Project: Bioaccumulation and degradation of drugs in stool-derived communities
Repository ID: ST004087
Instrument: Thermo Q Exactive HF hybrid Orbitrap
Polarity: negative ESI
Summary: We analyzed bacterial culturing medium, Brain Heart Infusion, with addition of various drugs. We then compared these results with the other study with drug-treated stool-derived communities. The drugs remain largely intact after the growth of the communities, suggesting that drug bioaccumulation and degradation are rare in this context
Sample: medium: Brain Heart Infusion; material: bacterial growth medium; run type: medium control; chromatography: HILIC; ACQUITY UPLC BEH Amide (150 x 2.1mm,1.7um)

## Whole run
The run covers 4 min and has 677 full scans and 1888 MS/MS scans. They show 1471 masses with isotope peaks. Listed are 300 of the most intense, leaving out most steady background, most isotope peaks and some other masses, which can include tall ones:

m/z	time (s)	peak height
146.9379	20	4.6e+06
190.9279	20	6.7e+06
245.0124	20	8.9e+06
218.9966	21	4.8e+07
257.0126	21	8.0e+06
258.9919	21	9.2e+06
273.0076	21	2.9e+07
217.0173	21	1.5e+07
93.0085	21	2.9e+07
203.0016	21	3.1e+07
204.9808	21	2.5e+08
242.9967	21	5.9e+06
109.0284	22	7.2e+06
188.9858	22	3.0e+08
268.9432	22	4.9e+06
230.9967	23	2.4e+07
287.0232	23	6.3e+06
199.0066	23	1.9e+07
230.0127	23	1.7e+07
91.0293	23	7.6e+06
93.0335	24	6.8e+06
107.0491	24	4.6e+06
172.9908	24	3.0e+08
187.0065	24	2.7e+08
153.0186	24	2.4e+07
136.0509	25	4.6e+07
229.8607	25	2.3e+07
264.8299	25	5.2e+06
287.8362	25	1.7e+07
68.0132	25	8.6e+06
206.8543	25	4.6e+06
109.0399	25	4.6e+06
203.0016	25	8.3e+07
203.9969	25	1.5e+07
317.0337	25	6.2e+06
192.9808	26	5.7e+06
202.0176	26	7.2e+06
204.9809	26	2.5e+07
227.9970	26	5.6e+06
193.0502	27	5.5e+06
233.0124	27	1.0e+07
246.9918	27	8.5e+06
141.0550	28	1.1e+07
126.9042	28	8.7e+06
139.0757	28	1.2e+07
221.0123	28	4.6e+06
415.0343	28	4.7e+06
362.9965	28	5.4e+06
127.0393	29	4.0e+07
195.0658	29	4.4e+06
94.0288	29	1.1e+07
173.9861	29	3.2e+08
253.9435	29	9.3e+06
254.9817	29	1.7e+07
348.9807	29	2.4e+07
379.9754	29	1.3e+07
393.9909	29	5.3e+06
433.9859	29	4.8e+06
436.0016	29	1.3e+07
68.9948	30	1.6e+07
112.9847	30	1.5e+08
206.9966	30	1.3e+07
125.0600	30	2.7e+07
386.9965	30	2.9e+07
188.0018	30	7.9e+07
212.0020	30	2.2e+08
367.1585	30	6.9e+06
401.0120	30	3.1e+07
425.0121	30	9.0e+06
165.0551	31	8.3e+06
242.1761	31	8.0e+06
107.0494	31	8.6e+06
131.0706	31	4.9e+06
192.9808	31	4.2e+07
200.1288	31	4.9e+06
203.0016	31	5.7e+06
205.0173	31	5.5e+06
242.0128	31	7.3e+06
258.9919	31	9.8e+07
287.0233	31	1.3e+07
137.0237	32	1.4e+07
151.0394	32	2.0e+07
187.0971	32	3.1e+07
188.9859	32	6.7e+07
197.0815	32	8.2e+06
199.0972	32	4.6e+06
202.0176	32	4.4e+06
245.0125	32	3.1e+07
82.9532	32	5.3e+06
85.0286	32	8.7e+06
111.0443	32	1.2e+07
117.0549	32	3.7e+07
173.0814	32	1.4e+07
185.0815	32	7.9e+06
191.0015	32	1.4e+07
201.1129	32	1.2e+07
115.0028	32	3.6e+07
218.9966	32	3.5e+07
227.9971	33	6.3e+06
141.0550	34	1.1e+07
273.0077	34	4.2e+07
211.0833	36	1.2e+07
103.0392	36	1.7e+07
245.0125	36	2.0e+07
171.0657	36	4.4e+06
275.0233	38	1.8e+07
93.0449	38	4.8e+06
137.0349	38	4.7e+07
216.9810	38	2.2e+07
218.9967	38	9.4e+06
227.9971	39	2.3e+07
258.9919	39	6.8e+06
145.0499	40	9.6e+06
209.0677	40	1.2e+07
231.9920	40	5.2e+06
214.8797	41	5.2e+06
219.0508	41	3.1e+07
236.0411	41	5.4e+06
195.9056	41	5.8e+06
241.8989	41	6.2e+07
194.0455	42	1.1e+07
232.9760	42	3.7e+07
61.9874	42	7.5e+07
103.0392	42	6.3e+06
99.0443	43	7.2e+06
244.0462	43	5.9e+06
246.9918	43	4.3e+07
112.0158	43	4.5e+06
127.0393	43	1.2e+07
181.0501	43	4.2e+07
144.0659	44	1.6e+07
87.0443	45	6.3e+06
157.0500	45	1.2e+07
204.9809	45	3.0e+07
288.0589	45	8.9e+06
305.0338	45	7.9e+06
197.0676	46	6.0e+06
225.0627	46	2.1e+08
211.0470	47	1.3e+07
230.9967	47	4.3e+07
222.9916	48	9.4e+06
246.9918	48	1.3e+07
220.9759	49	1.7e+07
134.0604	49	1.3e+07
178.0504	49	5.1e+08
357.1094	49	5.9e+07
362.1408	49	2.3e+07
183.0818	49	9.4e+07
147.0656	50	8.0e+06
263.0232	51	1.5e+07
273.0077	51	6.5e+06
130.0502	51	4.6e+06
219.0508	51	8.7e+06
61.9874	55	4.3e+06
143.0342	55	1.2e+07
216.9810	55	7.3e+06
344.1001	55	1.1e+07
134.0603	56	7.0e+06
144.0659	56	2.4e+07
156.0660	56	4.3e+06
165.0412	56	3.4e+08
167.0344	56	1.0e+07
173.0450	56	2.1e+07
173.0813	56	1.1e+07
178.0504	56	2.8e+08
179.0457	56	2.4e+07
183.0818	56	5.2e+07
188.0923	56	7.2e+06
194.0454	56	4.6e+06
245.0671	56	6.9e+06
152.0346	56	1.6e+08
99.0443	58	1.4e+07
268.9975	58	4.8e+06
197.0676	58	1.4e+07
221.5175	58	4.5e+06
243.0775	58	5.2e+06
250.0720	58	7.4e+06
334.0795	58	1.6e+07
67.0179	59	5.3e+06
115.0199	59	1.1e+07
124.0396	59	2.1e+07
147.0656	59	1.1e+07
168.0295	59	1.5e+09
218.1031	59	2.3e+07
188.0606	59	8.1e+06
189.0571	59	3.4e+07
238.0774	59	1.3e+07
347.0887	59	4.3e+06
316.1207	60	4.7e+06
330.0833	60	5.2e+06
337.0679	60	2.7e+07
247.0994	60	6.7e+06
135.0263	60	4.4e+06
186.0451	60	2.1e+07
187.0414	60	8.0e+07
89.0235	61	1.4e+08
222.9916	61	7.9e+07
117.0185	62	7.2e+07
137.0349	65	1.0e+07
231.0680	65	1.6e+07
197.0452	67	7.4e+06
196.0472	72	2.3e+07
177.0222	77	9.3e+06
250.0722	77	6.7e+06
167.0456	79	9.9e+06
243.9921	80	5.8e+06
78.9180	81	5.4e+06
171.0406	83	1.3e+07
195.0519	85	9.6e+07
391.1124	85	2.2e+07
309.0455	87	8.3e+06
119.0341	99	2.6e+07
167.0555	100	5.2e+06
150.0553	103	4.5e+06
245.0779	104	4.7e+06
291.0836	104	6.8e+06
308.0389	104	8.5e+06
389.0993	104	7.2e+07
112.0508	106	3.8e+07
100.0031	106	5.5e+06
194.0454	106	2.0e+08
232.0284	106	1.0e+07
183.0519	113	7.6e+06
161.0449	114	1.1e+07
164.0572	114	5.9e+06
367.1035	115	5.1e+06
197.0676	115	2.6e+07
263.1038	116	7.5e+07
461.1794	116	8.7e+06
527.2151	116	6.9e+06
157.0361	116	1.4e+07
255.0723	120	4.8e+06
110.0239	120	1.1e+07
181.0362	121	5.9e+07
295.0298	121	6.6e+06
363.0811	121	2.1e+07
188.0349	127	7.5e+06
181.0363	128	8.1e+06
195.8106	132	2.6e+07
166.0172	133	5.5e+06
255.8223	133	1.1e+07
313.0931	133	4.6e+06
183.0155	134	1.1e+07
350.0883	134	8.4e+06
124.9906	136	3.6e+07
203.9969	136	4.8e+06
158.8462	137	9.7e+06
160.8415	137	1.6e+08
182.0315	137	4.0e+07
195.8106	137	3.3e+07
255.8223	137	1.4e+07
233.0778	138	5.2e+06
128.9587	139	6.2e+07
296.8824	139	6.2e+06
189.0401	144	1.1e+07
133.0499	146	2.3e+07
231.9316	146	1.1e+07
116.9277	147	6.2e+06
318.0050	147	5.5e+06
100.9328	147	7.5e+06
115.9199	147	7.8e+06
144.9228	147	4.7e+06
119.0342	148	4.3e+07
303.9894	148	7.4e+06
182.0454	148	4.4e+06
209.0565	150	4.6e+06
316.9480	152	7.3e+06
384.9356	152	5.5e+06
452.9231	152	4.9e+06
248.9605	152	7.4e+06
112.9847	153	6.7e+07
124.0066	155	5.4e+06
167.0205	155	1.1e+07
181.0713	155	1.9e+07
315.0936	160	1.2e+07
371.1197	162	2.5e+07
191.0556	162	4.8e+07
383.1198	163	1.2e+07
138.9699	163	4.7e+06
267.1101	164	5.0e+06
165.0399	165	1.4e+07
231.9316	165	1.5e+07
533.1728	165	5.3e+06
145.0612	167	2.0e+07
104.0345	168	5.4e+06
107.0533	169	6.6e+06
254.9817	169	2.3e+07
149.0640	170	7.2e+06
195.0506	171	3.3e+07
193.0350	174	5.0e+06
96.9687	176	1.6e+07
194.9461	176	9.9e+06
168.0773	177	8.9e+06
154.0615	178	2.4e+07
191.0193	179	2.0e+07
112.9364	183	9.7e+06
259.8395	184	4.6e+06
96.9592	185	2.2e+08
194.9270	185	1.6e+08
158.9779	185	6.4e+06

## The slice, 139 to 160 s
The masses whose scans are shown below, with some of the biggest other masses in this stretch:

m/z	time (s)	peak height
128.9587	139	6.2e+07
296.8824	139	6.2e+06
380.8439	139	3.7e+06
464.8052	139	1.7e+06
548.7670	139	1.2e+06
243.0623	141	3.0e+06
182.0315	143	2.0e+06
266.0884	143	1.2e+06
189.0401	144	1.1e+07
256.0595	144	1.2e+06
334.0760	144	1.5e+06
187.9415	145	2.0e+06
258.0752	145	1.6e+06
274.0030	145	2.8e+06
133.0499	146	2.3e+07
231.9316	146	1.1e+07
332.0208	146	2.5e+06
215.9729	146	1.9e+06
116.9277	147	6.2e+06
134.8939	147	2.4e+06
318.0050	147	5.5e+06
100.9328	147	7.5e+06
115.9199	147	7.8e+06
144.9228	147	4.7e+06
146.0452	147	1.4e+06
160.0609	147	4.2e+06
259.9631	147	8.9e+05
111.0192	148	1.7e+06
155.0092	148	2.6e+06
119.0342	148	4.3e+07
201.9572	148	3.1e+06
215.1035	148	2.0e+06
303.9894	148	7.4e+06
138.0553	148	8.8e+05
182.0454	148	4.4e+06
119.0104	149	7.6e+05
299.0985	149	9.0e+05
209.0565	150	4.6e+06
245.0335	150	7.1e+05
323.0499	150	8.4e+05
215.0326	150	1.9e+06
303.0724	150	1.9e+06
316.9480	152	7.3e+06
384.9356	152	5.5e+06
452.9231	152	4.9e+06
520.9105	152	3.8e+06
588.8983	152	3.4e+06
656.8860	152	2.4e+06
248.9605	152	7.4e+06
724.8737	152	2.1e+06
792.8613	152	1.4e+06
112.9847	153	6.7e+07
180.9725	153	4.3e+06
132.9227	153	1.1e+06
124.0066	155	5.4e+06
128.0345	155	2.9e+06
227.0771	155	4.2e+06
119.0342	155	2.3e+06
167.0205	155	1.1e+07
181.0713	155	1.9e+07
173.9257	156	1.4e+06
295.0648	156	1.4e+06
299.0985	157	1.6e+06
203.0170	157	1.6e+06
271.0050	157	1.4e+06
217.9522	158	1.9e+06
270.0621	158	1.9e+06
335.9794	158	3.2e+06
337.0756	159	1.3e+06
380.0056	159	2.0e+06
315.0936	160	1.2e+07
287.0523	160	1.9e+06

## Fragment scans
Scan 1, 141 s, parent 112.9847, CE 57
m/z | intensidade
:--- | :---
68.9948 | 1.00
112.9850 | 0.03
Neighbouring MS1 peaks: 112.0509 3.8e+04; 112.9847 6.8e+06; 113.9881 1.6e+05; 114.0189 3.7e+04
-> Likely Trifluoroacetic acid, O=C(O)C(F)(F)F (C2HF3O2, [M-H]-). (p = 0.77). Class: Carboxylic acids and derivatives. A better scan would help confirm this.
Candidates for C2HF3O2 [M-H]-, with the chance of each:
Trifluoroacetic acid, O=C(O)C(F)(F)F (0.77)
other (0.23)

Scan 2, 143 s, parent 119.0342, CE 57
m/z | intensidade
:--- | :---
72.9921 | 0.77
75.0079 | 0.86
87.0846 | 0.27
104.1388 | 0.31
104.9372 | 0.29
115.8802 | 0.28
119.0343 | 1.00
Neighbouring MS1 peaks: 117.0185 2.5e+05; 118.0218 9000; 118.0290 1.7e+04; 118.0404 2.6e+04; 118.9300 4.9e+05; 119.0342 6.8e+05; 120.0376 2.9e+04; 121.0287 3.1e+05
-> Fragments: 75.0079 C2H3O3-, 72.9921 C2HO3-. Ion formula probably C4H7O4-. (p = 0.82)

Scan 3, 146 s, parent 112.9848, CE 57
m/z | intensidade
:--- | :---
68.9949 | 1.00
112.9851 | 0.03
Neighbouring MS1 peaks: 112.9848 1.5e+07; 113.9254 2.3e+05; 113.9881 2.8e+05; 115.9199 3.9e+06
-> Tentatively Trifluoroacetic acid, O=C(O)C(F)(F)F (C2HF3O2, [M-H]-). (p = 0.56).
Candidates for C2HF3O2 [M-H]-, with the chance of each:
Trifluoroacetic acid, O=C(O)C(F)(F)F (0.56)
2,2-difluoro-2-hydroxyacetyl fluoride, O=C(F)C(O)(F)F (0.04)
other (0.40)

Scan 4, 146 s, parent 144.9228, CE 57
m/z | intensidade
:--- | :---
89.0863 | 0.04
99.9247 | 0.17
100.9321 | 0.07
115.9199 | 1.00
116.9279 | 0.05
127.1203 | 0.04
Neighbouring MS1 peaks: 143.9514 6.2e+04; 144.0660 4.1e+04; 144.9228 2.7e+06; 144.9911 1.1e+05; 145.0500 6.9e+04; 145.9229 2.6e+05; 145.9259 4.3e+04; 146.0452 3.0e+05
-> Probably not a sample metabolite as such: iron adduct ion, FeC2HO4-. (p = 0.96)

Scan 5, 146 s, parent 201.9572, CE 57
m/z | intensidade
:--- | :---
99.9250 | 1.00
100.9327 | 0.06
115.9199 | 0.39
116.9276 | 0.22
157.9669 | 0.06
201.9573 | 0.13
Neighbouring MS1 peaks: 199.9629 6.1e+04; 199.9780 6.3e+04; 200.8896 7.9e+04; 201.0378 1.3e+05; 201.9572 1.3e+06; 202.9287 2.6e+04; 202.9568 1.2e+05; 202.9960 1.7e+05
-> Reads as metal adduct ion. (p = 0.65)

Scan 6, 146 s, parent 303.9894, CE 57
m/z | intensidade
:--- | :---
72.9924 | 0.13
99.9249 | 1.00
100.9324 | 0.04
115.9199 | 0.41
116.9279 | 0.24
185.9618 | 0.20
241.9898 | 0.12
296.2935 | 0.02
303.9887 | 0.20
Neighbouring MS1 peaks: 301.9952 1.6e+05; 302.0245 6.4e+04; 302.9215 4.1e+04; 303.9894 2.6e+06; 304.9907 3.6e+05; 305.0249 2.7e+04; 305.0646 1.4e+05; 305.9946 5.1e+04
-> Reads as inorganic or metal-containing ion. (p = 0.65)

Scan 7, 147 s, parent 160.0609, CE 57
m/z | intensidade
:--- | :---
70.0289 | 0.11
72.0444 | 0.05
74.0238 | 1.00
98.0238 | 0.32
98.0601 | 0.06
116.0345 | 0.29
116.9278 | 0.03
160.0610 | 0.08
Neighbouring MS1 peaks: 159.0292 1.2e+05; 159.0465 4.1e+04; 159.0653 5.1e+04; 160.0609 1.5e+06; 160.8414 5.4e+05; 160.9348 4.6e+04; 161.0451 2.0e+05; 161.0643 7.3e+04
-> Diagnostic: 74.0238 glycinate. C6H11NO4, [M-H]-, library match (level 2). SMILES CC(=O)NC(C(=O)O)C(C)O

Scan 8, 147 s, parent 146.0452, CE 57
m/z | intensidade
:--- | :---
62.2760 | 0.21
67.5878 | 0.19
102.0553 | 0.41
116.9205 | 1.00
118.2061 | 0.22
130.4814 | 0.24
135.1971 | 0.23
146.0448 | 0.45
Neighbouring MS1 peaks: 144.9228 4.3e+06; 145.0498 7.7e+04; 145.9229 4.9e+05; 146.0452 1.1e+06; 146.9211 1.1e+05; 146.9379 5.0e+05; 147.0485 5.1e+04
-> Ion formula probably C5H8NO4-. May be an in-source fragment. Much of the strong signal is not assigned to this ion.

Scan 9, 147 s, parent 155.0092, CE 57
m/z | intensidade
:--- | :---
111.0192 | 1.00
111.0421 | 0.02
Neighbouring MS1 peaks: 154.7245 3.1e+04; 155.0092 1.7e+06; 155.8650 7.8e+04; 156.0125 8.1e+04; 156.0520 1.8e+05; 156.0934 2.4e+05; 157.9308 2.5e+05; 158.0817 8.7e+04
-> Likely formula C5H4N2O4 ([M-H]-, ion C5H3N2O4-). (p = 0.97).
Candidates for C5H4N2O4 [M-H]-, with the chance of each:
Orotic acid, O=C(O)c1cc(O)nc(O)n1 (0.32)
1H-pyrazole-3,5-dicarboxylic acid, O=C(O)c1cc(C(=O)O)[nH]n1 (0.05)
other (0.63)

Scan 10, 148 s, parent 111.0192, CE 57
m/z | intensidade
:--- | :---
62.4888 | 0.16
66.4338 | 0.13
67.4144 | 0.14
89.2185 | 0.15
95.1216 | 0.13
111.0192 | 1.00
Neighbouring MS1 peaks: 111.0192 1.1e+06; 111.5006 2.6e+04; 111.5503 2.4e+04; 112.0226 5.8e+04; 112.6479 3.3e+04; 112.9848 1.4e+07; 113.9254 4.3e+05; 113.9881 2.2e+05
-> Elutes with scan 9, which has this ion among its fragments, so it may be a piece formed before the scan. Without that clue: Ion formula C4H3N2O2-; adduct and structure open. May be an in-source fragment.

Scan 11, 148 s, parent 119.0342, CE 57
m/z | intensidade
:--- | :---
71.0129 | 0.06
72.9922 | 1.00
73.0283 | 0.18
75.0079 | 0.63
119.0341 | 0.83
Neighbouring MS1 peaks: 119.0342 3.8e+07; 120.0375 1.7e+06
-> Ion formula C4H7O4-; adduct and structure open. A better scan would help confirm this. (p = 0.90)

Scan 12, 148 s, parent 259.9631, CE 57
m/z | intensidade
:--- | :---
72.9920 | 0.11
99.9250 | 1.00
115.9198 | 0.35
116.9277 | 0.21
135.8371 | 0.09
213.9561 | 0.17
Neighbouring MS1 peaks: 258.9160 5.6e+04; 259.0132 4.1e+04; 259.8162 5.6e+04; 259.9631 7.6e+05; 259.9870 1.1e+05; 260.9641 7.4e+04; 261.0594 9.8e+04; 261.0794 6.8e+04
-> Reads as inorganic or metal-containing ion. (p = 0.65)

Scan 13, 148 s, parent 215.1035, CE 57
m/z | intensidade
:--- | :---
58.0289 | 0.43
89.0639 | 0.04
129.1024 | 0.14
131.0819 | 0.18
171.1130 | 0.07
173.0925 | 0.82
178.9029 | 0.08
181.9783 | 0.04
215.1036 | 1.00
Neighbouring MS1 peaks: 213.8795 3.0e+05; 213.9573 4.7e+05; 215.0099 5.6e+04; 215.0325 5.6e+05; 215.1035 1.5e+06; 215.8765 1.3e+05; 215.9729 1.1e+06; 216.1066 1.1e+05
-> Assigned ions: 173.0925 C7H13N2O3-, 58.0289 C2H4NO-. C9H16N2O4, seen as [M-H]-; assigned to 2,5-Bis(acetylamino)pentanoic acid, CC(=O)NCCCC(NC(C)=O)C(=O)O. (p = 0.97). Class: Carboxylic acids and derivatives.
Candidates for C9H16N2O4 [M-H]-, with the chance of each:
2,5-Bis(acetylamino)pentanoic acid, CC(=O)NCCCC(NC(C)=O)C(=O)O (0.97)
other (0.03)

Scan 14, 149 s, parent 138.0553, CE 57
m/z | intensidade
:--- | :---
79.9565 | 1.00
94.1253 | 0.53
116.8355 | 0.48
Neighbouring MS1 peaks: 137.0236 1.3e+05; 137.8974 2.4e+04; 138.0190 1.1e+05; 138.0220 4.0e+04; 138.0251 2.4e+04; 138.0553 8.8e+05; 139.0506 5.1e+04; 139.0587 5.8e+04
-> Ion formula probably C7H8NO2-.

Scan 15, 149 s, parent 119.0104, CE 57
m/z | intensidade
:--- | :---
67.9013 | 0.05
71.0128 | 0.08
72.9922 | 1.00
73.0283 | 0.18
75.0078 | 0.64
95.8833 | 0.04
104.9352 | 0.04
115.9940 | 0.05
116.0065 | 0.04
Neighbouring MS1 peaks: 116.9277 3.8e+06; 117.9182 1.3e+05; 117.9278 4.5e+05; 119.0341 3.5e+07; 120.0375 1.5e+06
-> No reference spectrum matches. Formula: undetermined. The spectrum may be mixed.

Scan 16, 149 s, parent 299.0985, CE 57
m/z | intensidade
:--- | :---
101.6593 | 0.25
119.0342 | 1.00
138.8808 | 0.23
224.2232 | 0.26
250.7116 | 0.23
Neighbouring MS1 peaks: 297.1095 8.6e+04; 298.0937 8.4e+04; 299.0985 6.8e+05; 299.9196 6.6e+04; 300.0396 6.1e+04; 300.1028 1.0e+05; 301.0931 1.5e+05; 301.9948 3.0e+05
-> Ion formula probably C10H19O10-. (p = 0.51)

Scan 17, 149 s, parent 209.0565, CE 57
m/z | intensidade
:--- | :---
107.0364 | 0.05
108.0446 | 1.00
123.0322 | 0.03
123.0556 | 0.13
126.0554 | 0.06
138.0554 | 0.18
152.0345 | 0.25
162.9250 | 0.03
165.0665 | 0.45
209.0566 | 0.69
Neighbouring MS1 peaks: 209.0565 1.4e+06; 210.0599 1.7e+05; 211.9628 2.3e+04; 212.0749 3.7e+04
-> Fragments: 165.0665 C8H9N2O2-, 152.0345 C7H6NO3-, 138.0554 C7H8NO2-, 126.0554 C6H8NO2-, 123.0556 C6H7N2O-, 108.0446 C6H6NO-. Likely formula C9H10N2O4 ([M-H]-, ion C9H9N2O4-). (p = 0.97) Class: Carboxylic acids and derivatives.

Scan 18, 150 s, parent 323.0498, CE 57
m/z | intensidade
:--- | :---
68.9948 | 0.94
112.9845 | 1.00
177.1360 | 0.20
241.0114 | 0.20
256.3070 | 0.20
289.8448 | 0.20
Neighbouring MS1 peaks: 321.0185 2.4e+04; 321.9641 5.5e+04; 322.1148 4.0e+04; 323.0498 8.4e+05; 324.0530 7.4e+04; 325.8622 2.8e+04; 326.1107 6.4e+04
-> Elutes with scan 17, and together they fit one molecule, C9H10N2O4, as [M-H]- there and [M+CF3COO]- here. The ion is then C11H10F3N2O6-.

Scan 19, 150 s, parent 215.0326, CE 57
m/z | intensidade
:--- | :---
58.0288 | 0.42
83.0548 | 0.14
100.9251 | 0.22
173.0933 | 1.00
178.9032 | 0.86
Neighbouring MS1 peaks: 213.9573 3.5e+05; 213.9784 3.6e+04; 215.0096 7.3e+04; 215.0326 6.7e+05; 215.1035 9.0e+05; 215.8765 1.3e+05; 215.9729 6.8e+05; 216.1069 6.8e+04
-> Ion formula probably C5H12O7P-. Much of the strong signal is not assigned to this ion. The spectrum may be mixed.

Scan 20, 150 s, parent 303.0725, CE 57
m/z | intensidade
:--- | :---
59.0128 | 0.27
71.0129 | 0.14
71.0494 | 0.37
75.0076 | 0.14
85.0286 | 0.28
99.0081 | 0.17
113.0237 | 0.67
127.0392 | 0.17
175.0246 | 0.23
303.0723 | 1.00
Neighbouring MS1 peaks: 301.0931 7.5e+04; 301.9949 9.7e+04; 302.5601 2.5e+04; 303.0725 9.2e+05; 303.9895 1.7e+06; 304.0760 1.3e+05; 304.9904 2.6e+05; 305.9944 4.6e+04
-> Assigned product ions: 113.0237 C5H5O3-, 85.0286 C4H5O2-, 71.0494 C4H7O-, 59.0128 C2H3O2-. Ion formula C12H15O9-; adduct and structure open. (p = 1.00) Class: Organooxygen compounds.

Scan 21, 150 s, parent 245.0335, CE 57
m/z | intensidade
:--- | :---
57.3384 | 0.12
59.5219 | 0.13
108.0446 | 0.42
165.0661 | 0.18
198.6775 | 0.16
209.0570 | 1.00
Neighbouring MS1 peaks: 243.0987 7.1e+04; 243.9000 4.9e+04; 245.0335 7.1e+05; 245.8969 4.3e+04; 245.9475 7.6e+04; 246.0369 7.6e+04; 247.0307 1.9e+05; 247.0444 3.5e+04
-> Comes out with scan 17, and the two masses fit one molecule, C9H10N2O4, as [M-H]- there and [M+Cl]- here. That would make the ion C9H10ClN2O4-.

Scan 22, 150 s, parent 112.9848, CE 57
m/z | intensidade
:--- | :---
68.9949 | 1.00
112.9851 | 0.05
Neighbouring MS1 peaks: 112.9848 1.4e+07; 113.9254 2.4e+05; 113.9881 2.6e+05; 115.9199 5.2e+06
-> Likely Trifluoroacetic acid, O=C(O)C(F)(F)F (C2HF3O2, [M-H]-). (p = 0.77). Class: Carboxylic acids and derivatives. A better scan would help confirm this.
Candidates for C2HF3O2 [M-H]-, with the chance of each:
Trifluoroacetic acid, O=C(O)C(F)(F)F (0.77)
other (0.23)

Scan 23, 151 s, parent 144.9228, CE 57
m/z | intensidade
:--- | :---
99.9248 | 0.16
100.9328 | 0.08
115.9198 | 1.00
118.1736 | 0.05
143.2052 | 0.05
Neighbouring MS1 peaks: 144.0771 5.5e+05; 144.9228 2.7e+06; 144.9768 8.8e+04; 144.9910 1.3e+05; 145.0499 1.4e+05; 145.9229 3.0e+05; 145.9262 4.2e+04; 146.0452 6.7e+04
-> Probably not a sample metabolite as such: iron adduct ion, FeC2HO4-. (p = 0.96)

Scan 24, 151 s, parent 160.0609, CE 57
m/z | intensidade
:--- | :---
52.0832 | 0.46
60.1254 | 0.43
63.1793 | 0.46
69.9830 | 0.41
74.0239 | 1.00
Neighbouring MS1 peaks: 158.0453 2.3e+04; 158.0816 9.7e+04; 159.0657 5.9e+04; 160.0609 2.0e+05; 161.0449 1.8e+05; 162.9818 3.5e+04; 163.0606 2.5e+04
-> Ion formula probably C6H10NO4-. Much of the strong signal is not assigned to this ion.

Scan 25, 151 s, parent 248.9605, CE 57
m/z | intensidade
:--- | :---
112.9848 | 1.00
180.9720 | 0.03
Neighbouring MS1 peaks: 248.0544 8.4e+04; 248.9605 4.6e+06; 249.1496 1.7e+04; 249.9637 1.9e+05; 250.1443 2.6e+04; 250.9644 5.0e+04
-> Probably not a sample metabolite as such: salt cluster ion, C4O4F6Na-. (p = 0.97)

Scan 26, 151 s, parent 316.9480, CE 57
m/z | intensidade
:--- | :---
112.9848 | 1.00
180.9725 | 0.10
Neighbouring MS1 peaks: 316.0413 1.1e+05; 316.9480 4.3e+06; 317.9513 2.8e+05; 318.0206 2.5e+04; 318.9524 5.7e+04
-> Probably not a sample metabolite as such: salt cluster ion, C5HO6F6Na2-. (p = 0.95)

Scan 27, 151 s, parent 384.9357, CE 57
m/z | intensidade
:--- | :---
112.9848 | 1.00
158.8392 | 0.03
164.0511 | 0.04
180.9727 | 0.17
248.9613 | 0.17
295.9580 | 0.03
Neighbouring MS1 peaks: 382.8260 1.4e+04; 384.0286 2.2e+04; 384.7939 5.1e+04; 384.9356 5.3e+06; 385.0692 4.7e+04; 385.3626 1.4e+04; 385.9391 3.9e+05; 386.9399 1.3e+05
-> Probably not a sample metabolite as such: salt cluster ion, C6O6F9Na2-. (p = 0.96)

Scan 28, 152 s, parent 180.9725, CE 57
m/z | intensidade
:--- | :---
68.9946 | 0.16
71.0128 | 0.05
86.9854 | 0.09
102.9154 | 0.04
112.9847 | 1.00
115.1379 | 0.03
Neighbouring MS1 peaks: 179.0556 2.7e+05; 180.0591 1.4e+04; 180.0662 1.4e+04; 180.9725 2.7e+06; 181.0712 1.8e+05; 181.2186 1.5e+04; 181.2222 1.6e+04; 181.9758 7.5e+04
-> Appears at about the same time as scan 1, and together they fit one molecule, C2HF3O2, as [M-H]- there and [M-H+HCOONa]- here. Going by this scan only: Reads as inorganic or metal-containing ion. (p = 0.80)

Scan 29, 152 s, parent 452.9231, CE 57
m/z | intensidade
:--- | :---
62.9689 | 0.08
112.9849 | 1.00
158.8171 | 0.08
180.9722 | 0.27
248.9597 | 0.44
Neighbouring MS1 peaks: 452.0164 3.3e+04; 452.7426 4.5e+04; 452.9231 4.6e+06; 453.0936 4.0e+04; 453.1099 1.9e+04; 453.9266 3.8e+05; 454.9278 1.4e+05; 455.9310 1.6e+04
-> Reads as inorganic or metal-containing ion. (p = 0.80)

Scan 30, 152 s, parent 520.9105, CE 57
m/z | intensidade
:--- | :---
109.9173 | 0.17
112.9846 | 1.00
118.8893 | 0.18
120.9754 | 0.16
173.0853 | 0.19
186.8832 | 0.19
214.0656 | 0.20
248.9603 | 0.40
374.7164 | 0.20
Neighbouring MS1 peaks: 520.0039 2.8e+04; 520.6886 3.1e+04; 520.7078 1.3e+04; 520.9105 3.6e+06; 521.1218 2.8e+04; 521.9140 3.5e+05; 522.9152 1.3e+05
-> Reads as inorganic or metal-containing ion. (p = 0.65)

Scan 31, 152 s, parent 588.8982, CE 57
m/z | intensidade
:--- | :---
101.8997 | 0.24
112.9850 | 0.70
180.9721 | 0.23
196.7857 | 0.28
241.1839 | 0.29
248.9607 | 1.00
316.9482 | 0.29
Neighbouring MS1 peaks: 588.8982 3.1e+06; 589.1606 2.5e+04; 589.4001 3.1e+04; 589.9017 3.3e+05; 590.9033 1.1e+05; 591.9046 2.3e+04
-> Reads as inorganic or metal-containing ion. (p = 0.80)

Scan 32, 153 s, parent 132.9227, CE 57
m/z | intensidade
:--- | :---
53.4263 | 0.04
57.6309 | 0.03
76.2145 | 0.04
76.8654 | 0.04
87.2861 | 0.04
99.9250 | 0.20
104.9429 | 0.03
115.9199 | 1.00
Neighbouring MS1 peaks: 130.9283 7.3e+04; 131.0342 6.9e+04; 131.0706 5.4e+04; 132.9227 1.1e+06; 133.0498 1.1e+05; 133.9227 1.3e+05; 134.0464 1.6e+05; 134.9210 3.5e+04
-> Probably not a sample metabolite as such: iron adduct ion, FeCHO4-. A better scan would help confirm this. (p = 0.91)

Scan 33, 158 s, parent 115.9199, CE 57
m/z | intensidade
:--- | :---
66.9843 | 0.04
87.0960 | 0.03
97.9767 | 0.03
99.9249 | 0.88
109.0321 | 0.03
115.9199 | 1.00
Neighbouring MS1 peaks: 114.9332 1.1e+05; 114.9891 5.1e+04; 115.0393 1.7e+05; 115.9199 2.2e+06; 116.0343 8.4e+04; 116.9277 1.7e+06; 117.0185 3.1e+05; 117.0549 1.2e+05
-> Reads as inorganic or metal-containing ion. (p = 0.65)

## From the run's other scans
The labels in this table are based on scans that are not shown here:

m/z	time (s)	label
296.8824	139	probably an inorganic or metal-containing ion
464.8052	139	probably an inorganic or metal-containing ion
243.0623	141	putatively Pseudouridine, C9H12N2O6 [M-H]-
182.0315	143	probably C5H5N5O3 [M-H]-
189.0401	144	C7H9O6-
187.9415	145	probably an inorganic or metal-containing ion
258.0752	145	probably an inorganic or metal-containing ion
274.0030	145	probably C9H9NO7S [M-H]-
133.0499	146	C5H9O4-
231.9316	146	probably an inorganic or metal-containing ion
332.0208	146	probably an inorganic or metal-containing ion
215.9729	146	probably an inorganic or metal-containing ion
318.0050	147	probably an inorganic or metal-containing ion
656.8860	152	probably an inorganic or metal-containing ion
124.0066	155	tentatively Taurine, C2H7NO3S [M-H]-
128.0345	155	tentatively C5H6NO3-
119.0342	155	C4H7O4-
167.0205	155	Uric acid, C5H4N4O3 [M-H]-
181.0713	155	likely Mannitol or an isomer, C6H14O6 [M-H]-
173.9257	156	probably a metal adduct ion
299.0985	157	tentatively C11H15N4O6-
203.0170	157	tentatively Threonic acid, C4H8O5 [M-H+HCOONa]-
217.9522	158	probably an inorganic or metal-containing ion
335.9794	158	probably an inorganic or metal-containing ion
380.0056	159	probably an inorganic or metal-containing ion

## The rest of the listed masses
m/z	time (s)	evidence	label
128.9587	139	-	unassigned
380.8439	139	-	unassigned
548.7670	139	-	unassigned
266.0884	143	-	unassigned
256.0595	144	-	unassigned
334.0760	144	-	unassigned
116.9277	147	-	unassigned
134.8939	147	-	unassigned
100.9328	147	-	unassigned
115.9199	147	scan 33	probably an inorganic or metal-containing ion
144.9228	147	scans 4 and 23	probably an iron adduct ion
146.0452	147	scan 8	tentatively C5H8NO4- (the spectrum may be mixed)
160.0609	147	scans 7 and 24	putatively CC(=O)NC(C(=O)O)C(C)O, C6H11NO4 [M-H]-
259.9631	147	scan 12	probably an inorganic or metal-containing ion
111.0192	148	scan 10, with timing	C4H3N2O2-, probably an in-source fragment of the molecule that gives 155.0092 (C5H4N2O4)
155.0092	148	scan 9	probably C5H4N2O4 [M-H]-
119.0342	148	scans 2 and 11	tentatively C4H7O4-
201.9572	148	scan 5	probably a metal adduct ion
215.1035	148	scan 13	2,5-Bis(acetylamino)pentanoic acid, C9H16N2O4 [M-H]-
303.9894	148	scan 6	probably an inorganic or metal-containing ion
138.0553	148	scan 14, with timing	C7H8NO2-, probably an in-source fragment of the molecule that gives 209.0565 (C9H10N2O4)
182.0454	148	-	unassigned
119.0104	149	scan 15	unassigned
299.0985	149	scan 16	tentatively C10H19O10-
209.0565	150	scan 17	probably C9H10N2O4 [M-H]-
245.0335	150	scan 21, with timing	probably [M+Cl]- of the molecule that gives 209.0565 (C9H10N2O4)
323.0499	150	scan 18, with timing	probably [M+CF3COO]- of the molecule that gives 209.0565 (C9H10N2O4)
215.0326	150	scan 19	tentatively C5H12O7P- (the spectrum may be mixed)
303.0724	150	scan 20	C12H15O9-
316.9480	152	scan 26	probably a salt cluster ion
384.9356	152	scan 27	probably a salt cluster ion
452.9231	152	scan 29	probably an inorganic or metal-containing ion
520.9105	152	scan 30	probably an inorganic or metal-containing ion
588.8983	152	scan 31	probably an inorganic or metal-containing ion
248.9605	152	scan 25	probably a salt cluster ion
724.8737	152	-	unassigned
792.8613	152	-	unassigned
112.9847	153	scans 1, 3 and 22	likely Trifluoroacetic acid, C2HF3O2 [M-H]-, usually a lab contaminant
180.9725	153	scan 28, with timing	probably [M-H+HCOONa]- of the molecule that gives 112.9847 (likely Trifluoroacetic acid), usually a lab contaminant
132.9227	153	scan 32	probably an iron adduct ion
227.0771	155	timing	probably [M+HCOO]- of the molecule that gives 181.0713 (likely Mannitol or an isomer)
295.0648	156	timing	probably [M+CF3COO]- of the molecule that gives 181.0713 (likely Mannitol or an isomer)
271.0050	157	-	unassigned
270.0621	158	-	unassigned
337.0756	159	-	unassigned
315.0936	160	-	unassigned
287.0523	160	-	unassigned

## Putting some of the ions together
- At 148 s, 2 masses probably come from one molecule, C5H4N2O4: 155.0092 [M-H]- and 111.0192 fragment.
- At 150 s, 4 masses probably come from one molecule, C9H10N2O4: 209.0565 [M-H]-, 245.0335 [M+Cl]-, 323.0499 [M+CF3COO]- and 138.0553 fragment.
- At 153 s, 2 masses probably come from one molecule, likely Trifluoroacetic acid (C2HF3O2), usually a lab contaminant: 112.9847 [M-H]- and 180.9725 [M-H+HCOONa]-.
- At 155 s, 3 masses probably come from one molecule, likely Mannitol or an isomer (C6H14O6): 181.0713 [M-H]-, 227.0771 [M+HCOO]- and 295.0648 [M+CF3COO]-.